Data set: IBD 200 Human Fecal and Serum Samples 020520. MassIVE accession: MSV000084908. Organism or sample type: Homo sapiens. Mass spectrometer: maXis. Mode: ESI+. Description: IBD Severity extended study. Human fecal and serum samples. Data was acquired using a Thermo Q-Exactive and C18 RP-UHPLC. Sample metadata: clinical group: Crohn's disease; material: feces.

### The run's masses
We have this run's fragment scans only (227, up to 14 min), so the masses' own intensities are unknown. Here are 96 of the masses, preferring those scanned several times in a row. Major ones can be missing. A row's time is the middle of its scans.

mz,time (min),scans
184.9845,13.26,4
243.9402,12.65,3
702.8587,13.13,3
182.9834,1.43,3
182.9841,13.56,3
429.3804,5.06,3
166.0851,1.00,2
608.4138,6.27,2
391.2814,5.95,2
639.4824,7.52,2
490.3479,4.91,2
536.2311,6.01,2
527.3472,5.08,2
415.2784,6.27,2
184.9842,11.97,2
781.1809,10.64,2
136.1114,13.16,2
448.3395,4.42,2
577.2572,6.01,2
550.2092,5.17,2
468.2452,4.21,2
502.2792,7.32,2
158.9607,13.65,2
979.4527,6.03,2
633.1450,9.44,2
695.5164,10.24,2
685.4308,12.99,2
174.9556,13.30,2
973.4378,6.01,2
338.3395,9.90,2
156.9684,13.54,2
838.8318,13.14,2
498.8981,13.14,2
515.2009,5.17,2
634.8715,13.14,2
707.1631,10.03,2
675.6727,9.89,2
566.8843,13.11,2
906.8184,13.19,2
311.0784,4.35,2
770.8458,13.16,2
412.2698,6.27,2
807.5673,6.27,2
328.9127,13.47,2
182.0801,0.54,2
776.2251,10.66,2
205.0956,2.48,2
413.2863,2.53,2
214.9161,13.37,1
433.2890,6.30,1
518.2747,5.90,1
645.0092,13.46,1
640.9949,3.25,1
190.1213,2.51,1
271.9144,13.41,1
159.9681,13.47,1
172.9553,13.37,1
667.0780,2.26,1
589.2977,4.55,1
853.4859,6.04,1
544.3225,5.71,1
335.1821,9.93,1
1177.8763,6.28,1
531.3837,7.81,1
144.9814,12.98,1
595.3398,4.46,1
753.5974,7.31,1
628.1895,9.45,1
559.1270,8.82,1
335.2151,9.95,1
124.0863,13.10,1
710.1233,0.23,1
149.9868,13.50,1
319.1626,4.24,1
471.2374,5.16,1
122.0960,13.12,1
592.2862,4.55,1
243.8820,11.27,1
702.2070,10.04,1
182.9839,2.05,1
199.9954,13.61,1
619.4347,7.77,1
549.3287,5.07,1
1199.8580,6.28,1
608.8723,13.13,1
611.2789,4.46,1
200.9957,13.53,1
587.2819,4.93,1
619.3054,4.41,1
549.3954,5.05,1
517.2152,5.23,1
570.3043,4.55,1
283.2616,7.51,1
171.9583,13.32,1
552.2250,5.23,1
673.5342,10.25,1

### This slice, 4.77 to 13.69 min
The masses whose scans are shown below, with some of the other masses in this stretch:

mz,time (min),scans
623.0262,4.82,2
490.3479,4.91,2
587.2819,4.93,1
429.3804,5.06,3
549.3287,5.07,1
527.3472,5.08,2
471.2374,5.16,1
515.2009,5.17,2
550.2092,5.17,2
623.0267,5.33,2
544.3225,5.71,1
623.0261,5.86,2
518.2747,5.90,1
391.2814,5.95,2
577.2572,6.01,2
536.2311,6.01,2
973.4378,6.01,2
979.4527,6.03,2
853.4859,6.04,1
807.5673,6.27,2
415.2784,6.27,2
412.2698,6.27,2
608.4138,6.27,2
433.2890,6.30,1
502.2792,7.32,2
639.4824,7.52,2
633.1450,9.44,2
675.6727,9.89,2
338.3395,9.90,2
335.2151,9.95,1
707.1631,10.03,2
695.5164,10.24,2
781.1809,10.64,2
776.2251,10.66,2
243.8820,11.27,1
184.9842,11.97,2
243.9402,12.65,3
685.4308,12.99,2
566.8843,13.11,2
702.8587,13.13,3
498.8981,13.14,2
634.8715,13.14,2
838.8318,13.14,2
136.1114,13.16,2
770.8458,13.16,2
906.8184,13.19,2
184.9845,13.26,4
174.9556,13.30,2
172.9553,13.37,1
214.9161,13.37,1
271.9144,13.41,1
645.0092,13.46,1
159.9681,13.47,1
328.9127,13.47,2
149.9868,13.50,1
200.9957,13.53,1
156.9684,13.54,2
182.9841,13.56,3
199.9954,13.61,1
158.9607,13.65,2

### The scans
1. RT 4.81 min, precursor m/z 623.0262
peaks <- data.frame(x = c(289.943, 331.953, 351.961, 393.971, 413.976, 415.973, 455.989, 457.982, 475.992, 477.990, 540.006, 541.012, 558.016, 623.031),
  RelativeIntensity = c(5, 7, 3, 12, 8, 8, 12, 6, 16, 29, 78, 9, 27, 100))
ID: Reads as inorganic or metal-containing ion. A better scan would help confirm this. (p = 0.78)

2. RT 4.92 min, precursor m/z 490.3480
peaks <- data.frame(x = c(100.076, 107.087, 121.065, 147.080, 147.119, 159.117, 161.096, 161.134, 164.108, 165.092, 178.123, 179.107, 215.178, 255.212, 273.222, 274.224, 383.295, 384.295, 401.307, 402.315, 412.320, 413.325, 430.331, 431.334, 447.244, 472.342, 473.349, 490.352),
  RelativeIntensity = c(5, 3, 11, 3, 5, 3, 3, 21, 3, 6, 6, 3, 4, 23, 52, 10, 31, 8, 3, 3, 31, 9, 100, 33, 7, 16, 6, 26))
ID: Likely formula C29H47NO5 ([M+H]+, ion C29H48NO5+). (p = 0.94). Likely class: Steroids and steroid derivatives.
Annotated peaks: 490.352 = precursor; 472.342 = C29H46NO4+ loss of H2O; 430.331 = C27H44NO3+ loss of C2H4O2; 383.295 = C26H39O2+; 273.222 = C19H29O+; 255.212 = C19H27+; 178.123 = C11H16NO+; 165.092 = C10H13O2+; 161.134 = C12H17+; 121.065 = C8H9O+; 100.076 = C5H10NO+
Ranked candidates for C29H47NO5 [M+H]+: CC(=O)OC1CC(CO)CNC12OC1CC3C4CCC5CC(O)CCC5(C)C4CCC3(C)C1C2C (in silico): 0.15; CC(=O)OC1CCC2(C)C(CCC3C2CCC2(C)C3CC3OC4(NCC(CO)CC4O)C(C)C32)C1 (in silico): 0.03; not listed: 0.82

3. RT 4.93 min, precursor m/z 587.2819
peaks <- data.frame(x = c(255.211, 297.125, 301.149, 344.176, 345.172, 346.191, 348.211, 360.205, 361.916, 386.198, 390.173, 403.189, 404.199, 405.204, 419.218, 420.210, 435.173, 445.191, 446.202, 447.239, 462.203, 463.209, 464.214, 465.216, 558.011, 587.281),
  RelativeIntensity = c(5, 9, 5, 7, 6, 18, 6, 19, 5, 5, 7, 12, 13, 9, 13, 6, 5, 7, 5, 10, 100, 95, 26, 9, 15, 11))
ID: Likely formula C33H38N4O6 ([M+H]+, ion C33H39N4O6+). (p = 0.88). Likely class: Tetrapyrroles and derivatives.
Annotated peaks: 462.203 = C26H28N3O5+; 447.239 = C23H33N3O6+•; 445.191 = C30H25N2O2+; 419.218 = C22H31N2O6+; 405.204 = C21H29N2O6+; 404.199 = C24H26N3O3+; 403.189 = C21H27N2O6+; 390.173 = C24H24NO4+; 386.198 = C22H28NO5+; 360.205 = C20H28N2O4+•; 346.191 = C19H26N2O4+•; 344.176 = C22H22N3O+; 297.125 = C17H17N2O3+; 255.211 = C19H27+
Ranked candidates for C33H38N4O6 [M+H]+: C=CC1=C(C)C(=O)NC1=CC1=NC(=Cc2[nH]c(CC3NC(=O)C(CC)=C3C)c(C)c2CCC(=O)O)C(CCC(=O)O)=C1C (in silico): 0.12; not listed: 0.88

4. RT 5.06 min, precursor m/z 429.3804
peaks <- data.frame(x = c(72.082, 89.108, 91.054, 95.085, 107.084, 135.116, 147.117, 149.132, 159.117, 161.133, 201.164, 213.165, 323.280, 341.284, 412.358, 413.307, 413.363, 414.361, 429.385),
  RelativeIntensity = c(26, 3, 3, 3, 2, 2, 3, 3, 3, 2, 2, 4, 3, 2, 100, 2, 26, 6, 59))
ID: Tentative composition C28H49N2O+. (p = 0.65).
Annotated peaks: 429.385 = precursor; 412.358 = C28H46NO+ loss of NH3; 72.082 = C4H10N+
Ranked candidates for C28H48N2O [M+H]+: CC(CCC(=O)NCCCCN)C1CCC2C3CCC4CC=CCC4(C)C3CCC12C (in silico): 0.13; not listed: 0.87

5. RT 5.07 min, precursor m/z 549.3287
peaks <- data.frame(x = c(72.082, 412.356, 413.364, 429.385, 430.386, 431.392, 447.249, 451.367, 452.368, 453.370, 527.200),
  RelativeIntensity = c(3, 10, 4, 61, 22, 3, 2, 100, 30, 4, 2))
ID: Likely formula C28H50N2O5S ([M+Na]+, ion C28H50N2NaO5S+). (p = 0.89). Likely class: Steroids and steroid derivatives. This ion alone may not settle the call.
Annotated peaks: 451.367 = C28H48N2NaO+ loss of H2O4S; 429.385 = C26H50N2NaO+; 413.364 = C25H49O4+; 412.356 = C26H47NNaO+

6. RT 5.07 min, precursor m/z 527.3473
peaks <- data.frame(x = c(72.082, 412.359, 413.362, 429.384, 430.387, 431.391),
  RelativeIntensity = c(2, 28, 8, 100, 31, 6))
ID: Elutes with scan 5, and together they fit one molecule, C28H50N2O5S, as [M+Na]+ there and [M+H]+ here. The ion is then C28H51N2O5S+.
Annotated peaks: 429.384 = C28H49N2O+ loss of H2O4S
Ranked candidates for C28H50N2O5S [M+H]+: CC(CCC(=O)NCCCCN)C1CCC2C3CCC4CC(OS(=O)(=O)O)CCC4(C)C3CCC12C (in silico): 0.23; not listed: 0.77

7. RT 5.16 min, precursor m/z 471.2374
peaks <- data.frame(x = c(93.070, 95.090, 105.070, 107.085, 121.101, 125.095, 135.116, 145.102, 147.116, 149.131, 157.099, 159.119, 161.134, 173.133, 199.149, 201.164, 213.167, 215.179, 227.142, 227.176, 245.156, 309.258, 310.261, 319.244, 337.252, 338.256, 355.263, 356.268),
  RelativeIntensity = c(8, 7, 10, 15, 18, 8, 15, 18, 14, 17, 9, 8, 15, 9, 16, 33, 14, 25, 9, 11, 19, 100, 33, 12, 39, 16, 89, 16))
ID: Likely formula C24H38O7S ([M+H]+, ion C24H39O7S+). (p = 0.83). Likely class: Steroids and steroid derivatives.
Annotated peaks: 309.258 = C23H33+; 245.156 = C16H21O2+; 213.167 = C13H25S+; 201.164 = C15H21+; 199.149 = C15H19+; 173.133 = C13H17+; 161.134 = C12H17+; 147.116 = C11H15+; 145.102 = C11H13+; 135.116 = C10H15+; 121.101 = C9H13+; 107.085 = C8H11+; 105.070 = C8H9+; 93.070 = C7H9+
Ranked candidates for C24H38O7S [M+H]+: CC(CCC(=O)O)C1CCC2C3CCC4CC(OS(=O)(=O)O)CCC4(C)C3CC(=O)C12C (in silico): 0.13; not listed: 0.87

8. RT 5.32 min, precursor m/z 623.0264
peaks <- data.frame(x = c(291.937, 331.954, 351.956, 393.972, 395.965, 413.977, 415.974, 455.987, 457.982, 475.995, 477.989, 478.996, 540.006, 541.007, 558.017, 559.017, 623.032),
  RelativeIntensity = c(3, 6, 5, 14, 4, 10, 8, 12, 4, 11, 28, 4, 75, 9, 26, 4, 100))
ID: Reads as inorganic or metal-containing ion. (p = 0.80)

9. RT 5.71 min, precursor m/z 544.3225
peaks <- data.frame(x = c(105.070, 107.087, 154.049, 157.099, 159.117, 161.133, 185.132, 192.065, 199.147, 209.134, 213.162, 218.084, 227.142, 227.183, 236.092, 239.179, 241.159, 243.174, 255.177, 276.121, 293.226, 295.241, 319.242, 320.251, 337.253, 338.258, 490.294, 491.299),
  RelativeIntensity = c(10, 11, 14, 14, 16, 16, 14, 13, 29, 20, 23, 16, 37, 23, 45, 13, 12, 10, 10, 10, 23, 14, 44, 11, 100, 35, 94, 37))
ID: Tentative composition C31H46NO7+. This ion alone may not settle the call. (p = 0.55).
Annotated peaks: 490.294 = C28H42O7+•; 337.253 = C24H33O+; 320.251 = C24H32+•; 319.242 = C24H31+; 241.159 = C17H21O+; 236.092 = C12H14NO4+; 209.134 = C16H17+; 161.133 = C12H17+; 159.117 = C12H15+; 107.087 = C8H11+; 105.070 = C8H9+

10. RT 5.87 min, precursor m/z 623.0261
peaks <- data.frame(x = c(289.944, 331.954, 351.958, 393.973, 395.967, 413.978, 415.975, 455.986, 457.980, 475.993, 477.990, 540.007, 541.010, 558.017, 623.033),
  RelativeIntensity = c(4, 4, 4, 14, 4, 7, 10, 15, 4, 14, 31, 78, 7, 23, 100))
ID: Reads as inorganic or metal-containing ion. (p = 0.80)

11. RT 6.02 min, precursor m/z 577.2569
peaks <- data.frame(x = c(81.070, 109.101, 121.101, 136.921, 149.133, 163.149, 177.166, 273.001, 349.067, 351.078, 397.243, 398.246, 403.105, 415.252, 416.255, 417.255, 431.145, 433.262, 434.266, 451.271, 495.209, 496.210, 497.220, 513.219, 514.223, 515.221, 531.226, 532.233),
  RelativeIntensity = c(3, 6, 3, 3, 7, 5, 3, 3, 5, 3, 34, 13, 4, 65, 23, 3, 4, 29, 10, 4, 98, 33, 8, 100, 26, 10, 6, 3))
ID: Low-mass fragments fit 149.133 C11H17+, 109.101 C8H13+.

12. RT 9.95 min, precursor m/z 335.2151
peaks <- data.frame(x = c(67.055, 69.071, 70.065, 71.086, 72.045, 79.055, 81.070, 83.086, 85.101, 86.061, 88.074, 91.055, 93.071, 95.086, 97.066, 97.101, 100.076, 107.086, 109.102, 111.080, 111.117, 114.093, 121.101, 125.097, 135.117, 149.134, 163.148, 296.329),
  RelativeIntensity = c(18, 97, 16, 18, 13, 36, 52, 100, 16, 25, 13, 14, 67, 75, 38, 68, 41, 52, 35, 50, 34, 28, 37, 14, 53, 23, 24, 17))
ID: Tentative formulas, best first: C15H31N2O6+, score 0.42. Low-mass fragments fit 163.148 C12H19+, 149.134 C11H17+, 135.117 C10H15+, 125.097 C8H13O+, 111.117 C8H15+, 109.102 C8H13+, 107.086 C8H11+, 100.076 C5H10NO+, 97.066 C6H9O+, 95.086 C7H11+, 93.071 C7H9+, 86.061 C4H8NO+, 85.101 C6H13+, 83.086 C6H11+, 81.070 C6H9+, 79.055 C6H7+, 72.045 C3H6NO+, 71.086 C5H11+, 70.065 C4H8N+, 69.071 C5H9+, 67.055 C5H7+.

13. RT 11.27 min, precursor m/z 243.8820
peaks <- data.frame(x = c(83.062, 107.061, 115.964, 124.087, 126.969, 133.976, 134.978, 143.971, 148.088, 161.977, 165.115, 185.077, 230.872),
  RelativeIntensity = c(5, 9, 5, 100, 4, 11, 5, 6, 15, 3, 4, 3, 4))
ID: Unassigned.

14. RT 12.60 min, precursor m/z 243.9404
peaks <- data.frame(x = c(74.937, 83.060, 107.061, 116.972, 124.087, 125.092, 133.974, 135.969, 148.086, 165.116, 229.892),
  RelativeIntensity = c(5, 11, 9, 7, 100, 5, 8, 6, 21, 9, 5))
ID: Unknown.

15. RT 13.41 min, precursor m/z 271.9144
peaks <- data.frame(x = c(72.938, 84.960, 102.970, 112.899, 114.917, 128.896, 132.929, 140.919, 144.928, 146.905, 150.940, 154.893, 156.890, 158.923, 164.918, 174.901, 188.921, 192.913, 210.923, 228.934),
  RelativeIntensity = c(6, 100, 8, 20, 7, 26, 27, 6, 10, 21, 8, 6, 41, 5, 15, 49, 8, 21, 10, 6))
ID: Reads as inorganic or metal-containing ion. (p = 0.80)

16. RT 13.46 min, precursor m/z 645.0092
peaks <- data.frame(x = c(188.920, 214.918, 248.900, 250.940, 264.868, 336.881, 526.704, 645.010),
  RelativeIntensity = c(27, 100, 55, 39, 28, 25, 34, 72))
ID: Reads as inorganic or metal-containing ion. (p = 0.65)

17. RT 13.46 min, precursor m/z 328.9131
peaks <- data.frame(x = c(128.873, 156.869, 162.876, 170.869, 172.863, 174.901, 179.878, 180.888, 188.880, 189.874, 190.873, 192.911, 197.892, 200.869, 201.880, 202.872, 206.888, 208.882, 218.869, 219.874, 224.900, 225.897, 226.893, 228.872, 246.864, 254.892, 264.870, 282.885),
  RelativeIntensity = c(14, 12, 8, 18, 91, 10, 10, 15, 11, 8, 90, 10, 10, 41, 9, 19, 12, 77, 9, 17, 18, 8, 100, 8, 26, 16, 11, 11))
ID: Reads as inorganic or metal-containing ion. (p = 0.80)

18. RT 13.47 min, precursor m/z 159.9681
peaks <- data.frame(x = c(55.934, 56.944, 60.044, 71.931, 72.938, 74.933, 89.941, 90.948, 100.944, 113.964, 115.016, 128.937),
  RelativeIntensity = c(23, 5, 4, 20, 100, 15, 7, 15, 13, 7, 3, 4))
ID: Reads as inorganic or metal-containing ion. (p = 0.80)

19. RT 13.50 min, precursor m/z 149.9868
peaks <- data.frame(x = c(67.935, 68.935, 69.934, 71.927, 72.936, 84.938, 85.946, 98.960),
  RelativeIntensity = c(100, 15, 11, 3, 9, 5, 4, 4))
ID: Reads as inorganic or metal-containing ion. (p = 0.80)

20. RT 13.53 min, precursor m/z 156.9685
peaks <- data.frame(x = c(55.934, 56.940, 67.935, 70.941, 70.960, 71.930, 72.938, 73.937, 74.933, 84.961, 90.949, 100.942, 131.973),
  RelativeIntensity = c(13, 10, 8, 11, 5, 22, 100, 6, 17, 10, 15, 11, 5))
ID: Reads as inorganic or metal-containing ion. (p = 0.80)

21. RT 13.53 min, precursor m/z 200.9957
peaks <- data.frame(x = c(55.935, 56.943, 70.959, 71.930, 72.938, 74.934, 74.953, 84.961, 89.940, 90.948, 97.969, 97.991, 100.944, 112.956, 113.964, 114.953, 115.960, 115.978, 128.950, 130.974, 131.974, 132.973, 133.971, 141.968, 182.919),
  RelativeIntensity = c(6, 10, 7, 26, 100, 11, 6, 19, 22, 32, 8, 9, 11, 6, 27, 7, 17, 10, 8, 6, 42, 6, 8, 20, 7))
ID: Reads as inorganic or metal-containing ion. (p = 0.80)

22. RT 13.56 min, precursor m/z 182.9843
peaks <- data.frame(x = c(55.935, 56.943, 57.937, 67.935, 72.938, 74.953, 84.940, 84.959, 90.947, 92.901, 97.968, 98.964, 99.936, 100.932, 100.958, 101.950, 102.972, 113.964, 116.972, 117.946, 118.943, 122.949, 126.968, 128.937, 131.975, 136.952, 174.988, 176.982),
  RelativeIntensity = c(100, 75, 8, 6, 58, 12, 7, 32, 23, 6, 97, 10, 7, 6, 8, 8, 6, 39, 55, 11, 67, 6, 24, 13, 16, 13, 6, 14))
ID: Reads as inorganic or metal-containing ion. (p = 0.80)

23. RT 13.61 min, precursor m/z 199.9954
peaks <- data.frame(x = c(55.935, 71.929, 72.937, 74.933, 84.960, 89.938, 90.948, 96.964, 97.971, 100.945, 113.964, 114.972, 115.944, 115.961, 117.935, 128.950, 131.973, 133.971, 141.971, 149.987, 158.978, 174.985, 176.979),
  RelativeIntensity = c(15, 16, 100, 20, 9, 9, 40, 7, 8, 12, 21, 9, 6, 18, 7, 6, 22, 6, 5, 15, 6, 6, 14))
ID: Reads as inorganic or metal-containing ion. (p = 0.80)

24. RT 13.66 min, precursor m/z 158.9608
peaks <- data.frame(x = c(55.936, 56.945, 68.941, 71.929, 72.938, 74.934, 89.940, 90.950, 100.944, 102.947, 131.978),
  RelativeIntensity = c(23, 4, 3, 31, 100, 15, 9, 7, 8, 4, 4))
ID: Reads as inorganic or metal-containing ion. (p = 0.80)

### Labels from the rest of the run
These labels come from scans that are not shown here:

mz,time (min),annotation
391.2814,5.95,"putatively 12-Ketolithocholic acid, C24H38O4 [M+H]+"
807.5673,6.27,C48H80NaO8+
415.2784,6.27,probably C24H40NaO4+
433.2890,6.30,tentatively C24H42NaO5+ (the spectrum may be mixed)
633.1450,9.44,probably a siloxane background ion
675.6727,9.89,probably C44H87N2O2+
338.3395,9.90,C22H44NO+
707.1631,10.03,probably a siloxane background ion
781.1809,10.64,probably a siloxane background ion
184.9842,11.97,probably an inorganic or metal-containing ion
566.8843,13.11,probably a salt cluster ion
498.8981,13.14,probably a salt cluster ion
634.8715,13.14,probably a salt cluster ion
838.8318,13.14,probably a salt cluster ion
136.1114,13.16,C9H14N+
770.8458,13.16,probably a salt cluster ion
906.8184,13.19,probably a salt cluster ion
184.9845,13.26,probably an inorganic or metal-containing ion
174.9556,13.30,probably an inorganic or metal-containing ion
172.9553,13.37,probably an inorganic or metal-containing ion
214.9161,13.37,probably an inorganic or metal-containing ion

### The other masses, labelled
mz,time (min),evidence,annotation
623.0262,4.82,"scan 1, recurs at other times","probably an inorganic or metal-containing ion (perhaps background, or a peak's tail)"
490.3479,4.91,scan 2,probably C29H47NO5 [M+H]+
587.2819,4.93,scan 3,probably C33H38N4O6 [M+H]+
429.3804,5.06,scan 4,tentatively C28H49N2O+
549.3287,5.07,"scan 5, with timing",probably [M+Na]+ of the molecule that gives 527.3472 (C28H50N2O5S)
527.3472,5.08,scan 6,probably C28H50N2O5S [M+H]+
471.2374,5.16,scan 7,probably C24H38O7S [M+H]+
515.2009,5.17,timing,probably [M+2Na-H]+ of the molecule that gives 471.2374 (C24H38O7S)
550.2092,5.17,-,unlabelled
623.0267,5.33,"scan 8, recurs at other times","probably an inorganic or metal-containing ion (perhaps background, or a peak's tail)"
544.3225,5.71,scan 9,tentatively C31H46NO7+
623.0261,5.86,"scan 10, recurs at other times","probably an inorganic or metal-containing ion (perhaps background, or a peak's tail)"
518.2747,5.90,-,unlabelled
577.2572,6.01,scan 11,unlabelled
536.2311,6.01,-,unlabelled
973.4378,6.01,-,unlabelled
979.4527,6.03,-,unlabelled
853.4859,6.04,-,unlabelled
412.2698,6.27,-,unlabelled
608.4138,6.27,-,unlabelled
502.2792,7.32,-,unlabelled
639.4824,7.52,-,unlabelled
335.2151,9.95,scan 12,unlabelled
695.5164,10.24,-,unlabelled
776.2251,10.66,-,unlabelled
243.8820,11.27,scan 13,unlabelled
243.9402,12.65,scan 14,unlabelled
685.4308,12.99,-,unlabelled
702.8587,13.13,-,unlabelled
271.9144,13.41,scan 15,probably an inorganic or metal-containing ion
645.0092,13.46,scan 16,probably an inorganic or metal-containing ion
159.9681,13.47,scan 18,probably an inorganic or metal-containing ion
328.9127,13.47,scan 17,probably an inorganic or metal-containing ion
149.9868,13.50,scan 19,probably an inorganic or metal-containing ion
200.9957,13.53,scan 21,probably an inorganic or metal-containing ion
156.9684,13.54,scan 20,probably an inorganic or metal-containing ion
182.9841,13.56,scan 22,probably an inorganic or metal-containing ion
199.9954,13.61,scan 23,probably an inorganic or metal-containing ion
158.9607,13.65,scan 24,probably an inorganic or metal-containing ion

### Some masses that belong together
- At 5.08 min, 2 masses probably come from one molecule, C28H50N2O5S: 527.3472 [M+H]+ and 549.3287 [M+Na]+.
- At 5.16 min, 2 masses probably come from one molecule, C24H38O7S: 471.2374 [M+H]+ and 515.2009 [M+2Na-H]+.